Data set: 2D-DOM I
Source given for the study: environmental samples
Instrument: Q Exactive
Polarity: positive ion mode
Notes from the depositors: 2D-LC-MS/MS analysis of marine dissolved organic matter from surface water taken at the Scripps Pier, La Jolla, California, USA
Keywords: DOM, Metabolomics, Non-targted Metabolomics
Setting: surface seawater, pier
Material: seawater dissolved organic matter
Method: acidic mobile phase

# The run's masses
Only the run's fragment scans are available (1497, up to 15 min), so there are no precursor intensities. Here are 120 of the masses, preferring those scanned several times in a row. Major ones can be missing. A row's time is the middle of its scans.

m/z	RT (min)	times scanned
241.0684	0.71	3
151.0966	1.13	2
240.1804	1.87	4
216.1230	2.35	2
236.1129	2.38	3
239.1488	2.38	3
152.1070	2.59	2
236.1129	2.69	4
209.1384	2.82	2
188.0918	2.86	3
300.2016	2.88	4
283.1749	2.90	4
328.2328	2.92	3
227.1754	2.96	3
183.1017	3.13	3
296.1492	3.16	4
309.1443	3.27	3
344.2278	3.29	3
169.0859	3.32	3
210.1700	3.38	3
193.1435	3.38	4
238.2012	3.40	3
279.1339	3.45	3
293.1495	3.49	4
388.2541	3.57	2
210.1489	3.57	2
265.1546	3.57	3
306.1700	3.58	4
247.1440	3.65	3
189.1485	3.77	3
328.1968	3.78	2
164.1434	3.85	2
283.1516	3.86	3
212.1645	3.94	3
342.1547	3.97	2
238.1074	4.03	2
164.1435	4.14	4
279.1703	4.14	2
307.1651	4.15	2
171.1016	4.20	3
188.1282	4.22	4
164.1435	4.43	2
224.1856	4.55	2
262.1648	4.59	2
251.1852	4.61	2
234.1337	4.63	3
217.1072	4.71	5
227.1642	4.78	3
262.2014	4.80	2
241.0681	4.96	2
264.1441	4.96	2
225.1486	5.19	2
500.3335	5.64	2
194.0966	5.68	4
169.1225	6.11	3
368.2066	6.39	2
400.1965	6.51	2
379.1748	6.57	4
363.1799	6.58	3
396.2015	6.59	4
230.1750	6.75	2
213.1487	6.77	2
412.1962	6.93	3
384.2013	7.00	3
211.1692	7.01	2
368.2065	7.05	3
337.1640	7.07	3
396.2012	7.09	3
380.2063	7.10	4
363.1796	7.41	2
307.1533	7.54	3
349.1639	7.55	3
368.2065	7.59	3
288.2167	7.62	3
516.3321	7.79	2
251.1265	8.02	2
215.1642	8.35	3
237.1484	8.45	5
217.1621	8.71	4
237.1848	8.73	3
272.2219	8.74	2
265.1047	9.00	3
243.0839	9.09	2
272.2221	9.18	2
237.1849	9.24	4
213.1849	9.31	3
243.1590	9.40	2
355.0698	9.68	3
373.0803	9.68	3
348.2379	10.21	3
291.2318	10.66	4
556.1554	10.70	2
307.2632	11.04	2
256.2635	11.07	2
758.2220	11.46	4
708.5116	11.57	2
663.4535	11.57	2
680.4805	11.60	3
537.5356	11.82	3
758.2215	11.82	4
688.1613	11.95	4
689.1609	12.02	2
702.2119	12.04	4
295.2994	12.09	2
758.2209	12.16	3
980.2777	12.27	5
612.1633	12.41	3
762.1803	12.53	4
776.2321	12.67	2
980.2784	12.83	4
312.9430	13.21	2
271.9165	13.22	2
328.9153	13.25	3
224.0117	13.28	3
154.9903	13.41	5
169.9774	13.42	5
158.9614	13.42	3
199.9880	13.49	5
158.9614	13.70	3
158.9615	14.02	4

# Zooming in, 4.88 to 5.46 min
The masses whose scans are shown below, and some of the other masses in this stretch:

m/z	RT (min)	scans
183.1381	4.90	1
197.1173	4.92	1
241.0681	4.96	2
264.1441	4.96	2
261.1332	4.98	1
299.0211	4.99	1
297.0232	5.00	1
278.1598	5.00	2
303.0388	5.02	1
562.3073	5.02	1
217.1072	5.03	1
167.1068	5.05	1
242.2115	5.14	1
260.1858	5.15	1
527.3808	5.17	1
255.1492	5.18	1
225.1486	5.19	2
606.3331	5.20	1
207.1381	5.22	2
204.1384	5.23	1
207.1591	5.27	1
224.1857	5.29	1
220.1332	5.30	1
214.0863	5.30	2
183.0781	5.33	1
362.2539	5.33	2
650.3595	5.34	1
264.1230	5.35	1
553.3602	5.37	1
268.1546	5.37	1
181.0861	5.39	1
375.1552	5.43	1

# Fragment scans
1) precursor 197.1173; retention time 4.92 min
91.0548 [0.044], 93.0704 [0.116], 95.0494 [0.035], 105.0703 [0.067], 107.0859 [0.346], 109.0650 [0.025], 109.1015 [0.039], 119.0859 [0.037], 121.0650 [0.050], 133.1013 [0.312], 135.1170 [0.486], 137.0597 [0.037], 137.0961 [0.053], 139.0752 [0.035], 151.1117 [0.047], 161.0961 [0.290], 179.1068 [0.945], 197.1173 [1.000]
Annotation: C11H16O3, seen as [M+H]+. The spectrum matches Loliolide, CC1(C)CC(O)CC2(C)OC(=O)C=C12 (MSI level 2). Compound class: Benzofurans.
Assigned peaks:
197.1173 precursor
179.1068 C11H15O2+ (loss of H2O)
161.0961 C11H13O+ (loss of 2 H2O)
151.1117 C10H15O+ (loss of CH2O2)
137.0961 C9H13O+ (loss of C2H4O2)
137.0597 C8H9O2+ (loss of C3H8O)
135.1170 C10H15+ (loss of CH2O3)
133.1013 C10H13+ (loss of CH2O2 + H2O)
121.0650 C8H9O+ (loss of C3H8O2)
119.0859 C9H11+ (loss of C2H6O3)
109.1015 C8H13+ (loss of C3H4O3)
109.0650 C7H9O+ (loss of C4H8O2)
107.0859 C8H11+ (loss of C3H6O3)
105.0703 C8H9+ (loss of C3H8O3)
95.0494 C6H7O+
93.0704 C7H9+
91.0548 C7H7+

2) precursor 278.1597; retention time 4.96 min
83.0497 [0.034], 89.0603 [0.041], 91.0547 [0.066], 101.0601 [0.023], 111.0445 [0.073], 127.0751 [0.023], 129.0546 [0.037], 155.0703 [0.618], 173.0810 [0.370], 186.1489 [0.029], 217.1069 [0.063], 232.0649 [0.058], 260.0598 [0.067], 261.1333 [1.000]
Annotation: Ion formula C12H24NO6+; adduct and structure open. Estimated probability 1.00.
Assigned peaks:
261.1333 C12H21O6+ (loss of NH3)
217.1069 C10H17O5+ (loss of C2H7NO)
173.0810 C8H13O4+
111.0445 C6H7O2+
91.0547 C7H7+
89.0603 C4H9O2+

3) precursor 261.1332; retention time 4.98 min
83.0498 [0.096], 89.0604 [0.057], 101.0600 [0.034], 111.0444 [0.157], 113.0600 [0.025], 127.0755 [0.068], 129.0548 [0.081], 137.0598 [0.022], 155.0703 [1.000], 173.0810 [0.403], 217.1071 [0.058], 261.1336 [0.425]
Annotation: Reads as magnesium adduct ion (MgC12H19N3O2+). Estimated probability 0.65.

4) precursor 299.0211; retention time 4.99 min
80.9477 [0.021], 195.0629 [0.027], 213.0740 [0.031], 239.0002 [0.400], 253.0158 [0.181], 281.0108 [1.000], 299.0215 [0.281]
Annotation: Formula candidates: C12H14Cl2NaO3+, score 0.11. Losses from the precursor: H2O to 281.0108, CH2O2 to 253.0158, C2H4O2 to 239.0002.

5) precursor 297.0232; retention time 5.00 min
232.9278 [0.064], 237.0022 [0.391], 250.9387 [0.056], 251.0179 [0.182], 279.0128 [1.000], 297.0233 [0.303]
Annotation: C12H14BrN2O2+; most likely C12H13BrN2O2 as [M+H]+. No structure assigned. Estimated probability 0.97.
Assigned peaks:
297.0233 precursor
279.0128 C12H12BrN2O+ (loss of H2O)
251.0179 C11H12BrN2+ (loss of CH2O2)
237.0022 C10H10BrN2+ (loss of C2H4O2)

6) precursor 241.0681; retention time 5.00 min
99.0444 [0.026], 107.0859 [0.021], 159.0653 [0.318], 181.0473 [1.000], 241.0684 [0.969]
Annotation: triacetin, CC(=O)OCC(COC(C)=O)OC(C)=O; C9H14O6, [M+Na]+. No standard was run. Estimated probability 0.92. Class: Glycerolipids.
Assigned peaks:
241.0684 precursor
181.0473 C7H10NaO4+ (loss of C2H4O2)
159.0653 C7H11O4+ (loss of C2H3NaO2)
Structure candidates for C9H14O6 [M+Na]+, most likely first:
triacetin, CC(=O)OCC(COC(C)=O)OC(C)=O 0.92
not listed 0.08

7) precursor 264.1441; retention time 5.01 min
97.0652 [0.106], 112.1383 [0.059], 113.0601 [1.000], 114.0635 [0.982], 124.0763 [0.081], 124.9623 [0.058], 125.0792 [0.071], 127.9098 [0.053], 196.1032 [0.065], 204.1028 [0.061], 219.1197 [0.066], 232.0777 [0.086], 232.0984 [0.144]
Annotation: Small ions: 124.0763 C7H10NO+, 113.0601 C6H9O2+, 97.0652 C6H9O+.

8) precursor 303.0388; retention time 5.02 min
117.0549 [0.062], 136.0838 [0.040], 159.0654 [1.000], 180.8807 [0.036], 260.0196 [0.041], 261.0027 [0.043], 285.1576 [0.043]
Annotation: Formula candidates: C8H15O10S+, score 0.08. Small ions: 117.0549 C5H9O3+.

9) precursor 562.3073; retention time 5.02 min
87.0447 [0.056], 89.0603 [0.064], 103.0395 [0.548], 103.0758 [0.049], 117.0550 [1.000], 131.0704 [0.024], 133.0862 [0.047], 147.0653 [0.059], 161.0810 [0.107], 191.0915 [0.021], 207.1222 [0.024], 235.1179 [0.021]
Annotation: Tentatively COC(=O)COCCOCCOCCOCCOCCOCCOCCOCCOCCOCC(=O)O (C23H44O14, [M+NH4]+). Estimated probability 0.63.
Assigned peaks:
161.0810 C7H13O4+
147.0653 C6H11O4+
133.0862 C6H13O3+
117.0550 C5H9O3+
103.0758 C5H11O2+
103.0395 C4H7O3+
89.0603 C4H9O2+
87.0447 C4H7O2+
Structure candidates for C23H44O14 [M+NH4]+, most likely first:
COC(=O)COCCOCCOCCOCCOCCOCCOCCOCCOCCOCC(=O)O 0.63
not listed 0.37

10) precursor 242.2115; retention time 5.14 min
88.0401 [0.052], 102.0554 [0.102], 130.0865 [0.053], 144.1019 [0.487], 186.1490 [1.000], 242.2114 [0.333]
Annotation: C14H28NO2+; most likely C14H27NO2 as [M+H]+. No structure assigned. Estimated probability 0.85.
Assigned peaks:
242.2114 precursor
186.1490 C10H20NO2+ (loss of C4H8)
144.1019 C7H14NO2+ (loss of C7H14)
130.0865 C6H12NO2+
102.0554 C4H8NO2+
88.0401 C3H6NO2+

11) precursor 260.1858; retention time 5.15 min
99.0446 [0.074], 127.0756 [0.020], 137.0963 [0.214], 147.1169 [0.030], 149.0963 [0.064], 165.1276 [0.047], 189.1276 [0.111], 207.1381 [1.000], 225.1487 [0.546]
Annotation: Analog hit: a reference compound | CC(C)(O)C1CC=C(CCO)C(O)C1 | [M+NH4]+ | delta +42.0106 | +C2H2O. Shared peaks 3, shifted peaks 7. That gives C13H22O4 ([M+NH4]+). The link is tentative.
Assigned peaks:
225.1487 C13H21O3+ (loss of H2O + NH3)
207.1381 C13H19O2+ (loss of 2 H2O + NH3)
189.1276 C13H17O+
165.1276 C11H17O+
149.0963 C10H13O+
147.1169 C11H15+
137.0963 C9H13O+

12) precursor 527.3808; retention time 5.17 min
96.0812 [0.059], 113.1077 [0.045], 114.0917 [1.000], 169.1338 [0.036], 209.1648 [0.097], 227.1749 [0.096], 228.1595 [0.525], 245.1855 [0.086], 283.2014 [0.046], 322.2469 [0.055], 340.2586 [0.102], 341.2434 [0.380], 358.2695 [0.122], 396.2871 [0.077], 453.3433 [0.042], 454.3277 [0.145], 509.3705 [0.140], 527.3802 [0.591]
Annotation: C27H51N4O6+; most likely C27H50N4O6 as [M+H]+. No structure assigned. Estimated probability 0.97. Class: Fatty Acyls.
Assigned peaks:
527.3802 precursor
509.3705 C27H49N4O5+ (loss of H2O)
454.3277 C24H44N3O5+ (loss of C3H7NO)
453.3433 C24H45N4O4+ (loss of C3H6O2)
396.2871 C21H38N3O4+
341.2434 C18H33N2O4+
283.2014 C15H27N2O3+
228.1595 C12H22NO3+
209.1648 C12H21N2O+
114.0917 C6H12NO+
113.1077 C6H13N2+
96.0812 C6H10N+
Structure candidates for C27H50N4O6 [M+H]+, most likely first:
CCC(=O)NCCCCCC(=O)NCCCCCC(=O)NCCCCCC(=O)NCCCCCC(=O)O (in silico) 0.22
not listed 0.78

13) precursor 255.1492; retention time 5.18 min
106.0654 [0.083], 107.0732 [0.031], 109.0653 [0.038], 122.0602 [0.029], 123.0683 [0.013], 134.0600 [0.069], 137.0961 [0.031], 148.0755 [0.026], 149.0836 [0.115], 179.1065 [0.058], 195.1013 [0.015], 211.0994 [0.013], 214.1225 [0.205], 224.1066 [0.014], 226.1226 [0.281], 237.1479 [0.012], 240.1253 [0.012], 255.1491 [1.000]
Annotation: Ion formula C16H19N2O+; adduct and structure open. Estimated probability 1.00.
Assigned peaks:
255.1491 precursor
226.1226 C15H16NO+ (loss of CH3N)
224.1066 C15H14NO+ (loss of CH5N)
214.1225 C14H16NO+ (loss of C2H3N)
149.0836 C9H11NO+•
148.0755 C9H10NO+
137.0961 C9H13O+
134.0600 C8H8NO+
122.0602 C7H8NO+
109.0653 C7H9O+
107.0732 C7H9N+•
106.0654 C7H8N+

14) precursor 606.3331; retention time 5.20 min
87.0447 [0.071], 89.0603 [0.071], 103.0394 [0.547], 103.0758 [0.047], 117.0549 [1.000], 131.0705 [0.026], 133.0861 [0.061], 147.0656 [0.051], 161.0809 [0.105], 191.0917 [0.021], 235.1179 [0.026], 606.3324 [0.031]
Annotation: [M+NH4]+ of C25H48O15, probably COC(=O)COCCOCCOCCOCCOCCOCCOCCOCCOCCOCCOCC(=O)O. Estimated probability 0.71.
Assigned peaks:
606.3324 precursor
161.0809 C7H13O4+ (*CCOCCOCC(=O)OC)
147.0656 C6H11O4+
133.0861 C6H13O3+
117.0549 C5H9O3+ (*CCOCC(=O)OC)
103.0758 C5H11O2+
103.0394 C4H7O3+
89.0603 C4H9O2+
87.0447 C4H7O2+
Structure candidates for C25H48O15 [M+NH4]+, most likely first:
COC(=O)COCCOCCOCCOCCOCCOCCOCCOCCOCCOCCOCC(=O)O 0.71
not listed 0.29

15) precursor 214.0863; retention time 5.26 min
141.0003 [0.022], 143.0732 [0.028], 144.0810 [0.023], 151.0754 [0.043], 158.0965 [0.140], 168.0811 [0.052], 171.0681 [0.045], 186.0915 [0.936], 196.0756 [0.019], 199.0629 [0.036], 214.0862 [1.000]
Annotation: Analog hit: 3-acetyl-2-methylquinoline-4-carboxylic acid | CC(=O)c1c(C)nc2ccccc2c1C(=O)O | [M+H]+ | delta -15.9949 | -O. (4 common, 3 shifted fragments) Formula C13H11NO2, [M+H]+. The link is tentative.
Assigned peaks:
214.0862 precursor
196.0756 C13H10NO+ (loss of H2O)
186.0915 C12H12NO+ (loss of CO)
168.0811 C12H10N+ (loss of CH2O2)
158.0965 C11H12N+ (loss of C2O2)
144.0810 C10H10N+ (loss of C3H2O2)

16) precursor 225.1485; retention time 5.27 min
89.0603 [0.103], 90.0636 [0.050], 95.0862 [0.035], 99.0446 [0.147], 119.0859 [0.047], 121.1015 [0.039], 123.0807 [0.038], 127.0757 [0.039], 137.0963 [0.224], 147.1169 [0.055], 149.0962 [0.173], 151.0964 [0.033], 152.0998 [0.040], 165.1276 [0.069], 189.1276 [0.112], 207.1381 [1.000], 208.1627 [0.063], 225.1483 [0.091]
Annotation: Comes out with scan 11, and the two masses fit one molecule, C13H22O4, as [M+NH4]+ there and [M+H-H2O]+ here. The ion is then C13H21O3+.
Assigned peaks:
225.1483 precursor
207.1381 C13H19O2+ (loss of H2O)
189.1276 C13H17O+ (loss of 2 H2O)
165.1276 C11H17O+ (loss of C2H4O2)
149.0962 C10H13O+ (loss of C3H8O2)
147.1169 C11H15+ (loss of C2H6O3)
137.0963 C9H13O+ (loss of C4H8O2)
119.0859 C9H11+
99.0446 C5H7O2+

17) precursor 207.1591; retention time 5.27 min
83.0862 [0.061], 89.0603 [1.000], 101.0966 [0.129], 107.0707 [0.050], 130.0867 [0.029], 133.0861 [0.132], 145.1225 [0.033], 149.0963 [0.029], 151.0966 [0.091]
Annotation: Ion formula C10H23O4+; adduct and structure open. Estimated probability 1.00. Class: Organooxygen compounds.
Assigned peaks:
151.0966 C6H15O4+ (loss of C4H8)
133.0861 C6H13O3+ (loss of C4H10O)
107.0707 C4H11O3+
101.0966 C6H13O+
89.0603 C4H9O2+
83.0862 C6H11+

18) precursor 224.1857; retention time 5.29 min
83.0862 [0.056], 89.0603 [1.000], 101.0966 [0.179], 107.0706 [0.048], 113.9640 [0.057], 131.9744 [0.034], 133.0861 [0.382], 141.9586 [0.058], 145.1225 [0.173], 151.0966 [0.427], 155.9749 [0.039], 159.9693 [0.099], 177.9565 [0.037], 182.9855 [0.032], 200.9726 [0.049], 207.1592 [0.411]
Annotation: Triethylene glycol monobutyl ether, CCCCOCCOCCOCCO; C10H22O4, [M+NH4]+. No standard was run. Estimated probability 0.98. Class: Organooxygen compounds.
Assigned peaks:
207.1592 C10H23O4+ (loss of NH3)
151.0966 C6H15O4+ (*OCCOCCOCCO)
145.1225 C8H17O2+ (*CCOCCOCCCC)
107.0706 C4H11O3+ (*OCCOCCO)
101.0966 C6H13O+ (*CCOCCCC)
89.0603 C4H9O2+ (*CCOCCO)
83.0862 C6H11+
Structure candidates for C10H22O4 [M+NH4]+, most likely first:
Triethylene glycol monobutyl ether, CCCCOCCOCCOCCO 0.98
not listed 0.02

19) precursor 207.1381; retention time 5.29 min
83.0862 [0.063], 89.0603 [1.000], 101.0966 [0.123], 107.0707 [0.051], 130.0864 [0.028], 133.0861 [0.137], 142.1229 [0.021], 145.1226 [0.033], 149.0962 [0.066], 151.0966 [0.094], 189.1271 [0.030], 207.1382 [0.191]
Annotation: Ion formula C13H19O2+; adduct and structure open. Estimated probability 1.00.
Assigned peaks:
207.1382 precursor
149.0962 C10H13O+ (loss of C3H6O)
101.0966 C6H13O+
83.0862 C6H11+

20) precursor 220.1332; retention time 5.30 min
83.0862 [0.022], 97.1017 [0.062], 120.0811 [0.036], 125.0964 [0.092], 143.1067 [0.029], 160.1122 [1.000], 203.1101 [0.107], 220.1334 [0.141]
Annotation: Best ion formula, uncertain: C13H18NO2+. Estimated probability 0.85.
Assigned peaks:
220.1334 precursor
160.1122 C11H14N+ (loss of C2H4O2)
125.0964 C8H13O+ (loss of C5H5NO)
97.1017 C7H13+

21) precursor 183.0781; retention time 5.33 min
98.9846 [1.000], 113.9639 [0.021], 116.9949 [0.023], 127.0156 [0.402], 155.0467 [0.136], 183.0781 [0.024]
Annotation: Triethyl phosphate, CCOP(=O)(OCC)OCC; C6H15O4P, [M+H]+. No standard was run. Estimated probability 0.98. Class: Organic phosphoric acids and derivatives.
Assigned peaks:
183.0781 precursor
155.0467 C4H12O4P+ (loss of C2H4)
127.0156 C2H8O4P+ (loss of C4H8)
98.9846 H4O4P+ (loss of C6H12)
Structure candidates for C6H15O4P [M+H]+, most likely first:
Triethyl phosphate, CCOP(=O)(OCC)OCC 0.98
not listed 0.02

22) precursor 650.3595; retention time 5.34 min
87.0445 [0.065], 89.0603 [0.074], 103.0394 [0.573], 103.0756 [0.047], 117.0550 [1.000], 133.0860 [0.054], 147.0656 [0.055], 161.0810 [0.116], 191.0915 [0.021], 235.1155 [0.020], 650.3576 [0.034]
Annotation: [M+NH4]+ of C27H52O16, probably COC(=O)COCCOCCOCCOCCOCCOCCOCCOCCOCCOCCOCCOCC(=O)O. Estimated probability 0.71. Class: Carboxylic acids and derivatives.
Assigned peaks:
650.3576 precursor
161.0810 C7H13O4+ (*CCOCCOCC(=O)OC)
147.0656 C6H11O4+
133.0860 C6H13O3+
117.0550 C5H9O3+ (*CCOCC(=O)OC)
103.0756 C5H11O2+
103.0394 C4H7O3+
89.0603 C4H9O2+
87.0445 C4H7O2+
Structure candidates for C27H52O16 [M+NH4]+, most likely first:
COC(=O)COCCOCCOCCOCCOCCOCCOCCOCCOCCOCCOCCOCC(=O)O 0.71
not listed 0.29

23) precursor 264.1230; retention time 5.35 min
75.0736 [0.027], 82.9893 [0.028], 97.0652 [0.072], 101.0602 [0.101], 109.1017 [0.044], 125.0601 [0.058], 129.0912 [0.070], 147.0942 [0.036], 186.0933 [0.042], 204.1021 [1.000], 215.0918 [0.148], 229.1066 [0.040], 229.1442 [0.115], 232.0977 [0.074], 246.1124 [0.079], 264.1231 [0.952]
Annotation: Ion formula C14H18NO4+; adduct and structure open. Estimated probability 1.00.
Assigned peaks:
264.1231 precursor
246.1124 C14H16NO3+ (loss of H2O)
232.0977 C13H14NO3+ (loss of CH4O)
204.1021 C12H14NO2+ (loss of C2H4O2)
129.0912 C7H13O2+
125.0601 C7H9O2+
109.1017 C8H13+
101.0602 C5H9O2+
97.0652 C6H9O+

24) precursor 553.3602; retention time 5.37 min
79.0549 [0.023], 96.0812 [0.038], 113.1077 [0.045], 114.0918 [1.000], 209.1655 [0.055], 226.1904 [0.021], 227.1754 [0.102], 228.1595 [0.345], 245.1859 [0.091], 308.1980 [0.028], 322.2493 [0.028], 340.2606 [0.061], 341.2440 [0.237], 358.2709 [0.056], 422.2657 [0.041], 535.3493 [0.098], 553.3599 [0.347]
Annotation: Formula candidates: C28H49N4O7+, score 0.46. Small ions: 114.0918 C6H12NO+.

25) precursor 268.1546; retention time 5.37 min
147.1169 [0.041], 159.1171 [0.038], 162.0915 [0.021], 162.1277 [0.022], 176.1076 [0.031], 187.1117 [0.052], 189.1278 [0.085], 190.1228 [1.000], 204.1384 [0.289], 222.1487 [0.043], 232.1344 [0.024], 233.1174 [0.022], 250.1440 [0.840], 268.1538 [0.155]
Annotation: C14H22NO4+; most likely C14H21NO4 as [M+H]+. No structure assigned. Estimated probability 0.82.
Assigned peaks:
268.1538 precursor
250.1440 C14H20NO3+ (loss of H2O)
222.1487 C13H20NO2+ (loss of CH2O2)
204.1384 C13H18NO+ (loss of CH2O2 + H2O)
190.1228 C12H16NO+ (loss of C2H6O3)
189.1278 C13H17O+ (loss of CH5NO3)
187.1117 C13H15O+
147.1169 C11H15+

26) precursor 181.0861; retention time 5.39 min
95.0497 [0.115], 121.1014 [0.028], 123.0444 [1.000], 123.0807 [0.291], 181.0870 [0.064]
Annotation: C10H13O3+; most likely C10H12O3 as [M+H]+. No structure assigned. Estimated probability 0.78.
Assigned peaks:
181.0870 precursor
123.0807 C8H11O+ (loss of C2H2O2)
123.0444 C7H7O2+ (loss of C3H6O)
95.0497 C6H7O+ (loss of C4H6O2)

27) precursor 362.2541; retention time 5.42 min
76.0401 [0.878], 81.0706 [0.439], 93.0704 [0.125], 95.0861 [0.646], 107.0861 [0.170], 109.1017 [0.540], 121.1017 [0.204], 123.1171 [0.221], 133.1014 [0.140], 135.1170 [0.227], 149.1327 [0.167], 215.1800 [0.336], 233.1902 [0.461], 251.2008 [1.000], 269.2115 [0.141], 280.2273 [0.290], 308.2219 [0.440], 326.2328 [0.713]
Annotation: C18H36NO6+; most likely C18H35NO6 as [M+H]+. No structure assigned. Estimated probability 0.99.
Assigned peaks:
326.2328 C18H32NO4+ (loss of 2 H2O)
308.2219 C18H30NO3+ (loss of 3 H2O)
280.2273 C17H30NO2+
269.2115 C16H29O3+ (loss of C2H7NO3)
251.2008 C16H27O2+
233.1902 C16H25O+
215.1800 C16H23+
149.1327 C11H17+
135.1170 C10H15+
133.1014 C10H13+
123.1171 C9H15+
121.1017 C9H13+
109.1017 C8H13+
107.0861 C8H11+
95.0861 C7H11+
93.0704 C7H9+
81.0706 C6H9+
76.0401 C2H6NO2+
Structure candidates for C18H35NO6 [M+H]+, most likely first:
O=C(O)CNC(=O)CCCCCCCC(O)C(O)CCCCCCO (in silico) 0.16
not listed 0.84

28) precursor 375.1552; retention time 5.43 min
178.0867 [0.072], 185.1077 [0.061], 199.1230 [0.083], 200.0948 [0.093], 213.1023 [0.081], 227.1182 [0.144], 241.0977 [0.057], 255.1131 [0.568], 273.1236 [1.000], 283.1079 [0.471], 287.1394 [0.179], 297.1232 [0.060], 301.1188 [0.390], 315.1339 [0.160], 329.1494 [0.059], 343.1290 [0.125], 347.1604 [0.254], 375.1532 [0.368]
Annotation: C19H23N2O6+; most likely C19H22N2O6 as [M+H]+. No structure assigned. Estimated probability 0.89.
Assigned peaks:
375.1532 precursor
347.1604 C18H23N2O5+ (loss of CO)
343.1290 C18H19N2O5+ (loss of CH4O)
329.1494 C18H21N2O4+ (loss of CH2O2)
315.1339 C17H19N2O4+ (loss of C2H4O2)
301.1188 C16H17N2O4+ (loss of C3H6O2)
297.1232 C17H17N2O3+ (loss of C2H6O3)
287.1394 C16H19N2O3+ (loss of C3H4O3)
283.1079 C16H15N2O3+ (loss of C3H8O3)
273.1236 C15H17N2O3+
255.1131 C15H15N2O2+
241.0977 C14H13N2O2+
227.1182 C14H15N2O+
213.1023 C13H13N2O+
199.1230 C13H15N2+
185.1077 C12H13N2+
178.0867 C10H12NO2+

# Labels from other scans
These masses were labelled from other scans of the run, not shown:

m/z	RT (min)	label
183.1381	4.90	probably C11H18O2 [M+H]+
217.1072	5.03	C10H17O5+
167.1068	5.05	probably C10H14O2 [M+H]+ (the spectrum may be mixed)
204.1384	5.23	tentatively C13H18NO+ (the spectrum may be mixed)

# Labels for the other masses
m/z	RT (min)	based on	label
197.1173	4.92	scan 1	putatively Loliolide, C11H16O3 [M+H]+
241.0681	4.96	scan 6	triacetin, C9H14O6 [M+Na]+
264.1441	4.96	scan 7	unassigned
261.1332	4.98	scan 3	probably a magnesium adduct ion
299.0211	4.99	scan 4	unassigned
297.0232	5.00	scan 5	probably C12H13BrN2O2 [M+H]+
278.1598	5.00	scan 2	C12H24NO6+
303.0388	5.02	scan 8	unassigned
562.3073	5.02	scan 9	tentatively COC(=O)COCCOCCOCCOCCOCCOCCOCCOCCOCCOCC(=O)O, C23H44O14 [M+NH4]+, usually a lab contaminant
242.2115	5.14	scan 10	probably C14H27NO2 [M+H]+
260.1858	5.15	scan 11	probably C13H22O4 [M+NH4]+
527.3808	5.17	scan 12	probably C27H50N4O6 [M+H]+
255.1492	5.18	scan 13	C16H19N2O+
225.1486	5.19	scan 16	probably C13H20O3 [M+H]+
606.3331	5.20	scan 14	likely COC(=O)COCCOCCOCCOCCOCCOCCOCCOCCOCCOCCOCC(=O)O, C25H48O15 [M+NH4]+, usually a lab contaminant
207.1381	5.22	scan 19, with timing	probably [M+H-H2O]+ of the molecule that gives 225.1486 (C13H20O3)
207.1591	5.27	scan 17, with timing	probably [M+H]+ of the molecule that gives 224.1857 (Triethylene glycol monobutyl ether), usually a lab contaminant
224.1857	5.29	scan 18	Triethylene glycol monobutyl ether, C10H22O4 [M+NH4]+, usually a lab contaminant
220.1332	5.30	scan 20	tentatively C13H18NO2+
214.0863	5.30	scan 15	probably C13H11NO2 [M+H]+
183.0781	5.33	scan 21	Triethyl phosphate, C6H15O4P [M+H]+, usually a lab contaminant
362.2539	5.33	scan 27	probably C18H35NO6 [M+H]+
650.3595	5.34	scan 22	likely COC(=O)COCCOCCOCCOCCOCCOCCOCCOCCOCCOCCOCCOCC(=O)O, C27H52O16 [M+NH4]+, usually a lab contaminant
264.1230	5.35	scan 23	C14H18NO4+
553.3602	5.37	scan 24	unassigned
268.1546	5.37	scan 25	probably C14H21NO4 [M+H]+
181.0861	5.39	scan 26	probably C10H12O3 [M+H]+
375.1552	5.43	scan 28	probably C19H22N2O6 [M+H]+

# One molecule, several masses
- At 5.19 min, 2 masses probably come from one molecule, C13H20O3: 225.1486 [M+H]+ and 207.1381 [M+H-H2O]+.
- At 5.29 min, 2 masses probably come from one molecule, Triethylene glycol monobutyl ether (C10H22O4), usually a lab contaminant: 224.1857 [M+NH4]+ and 207.1591 [M+H]+.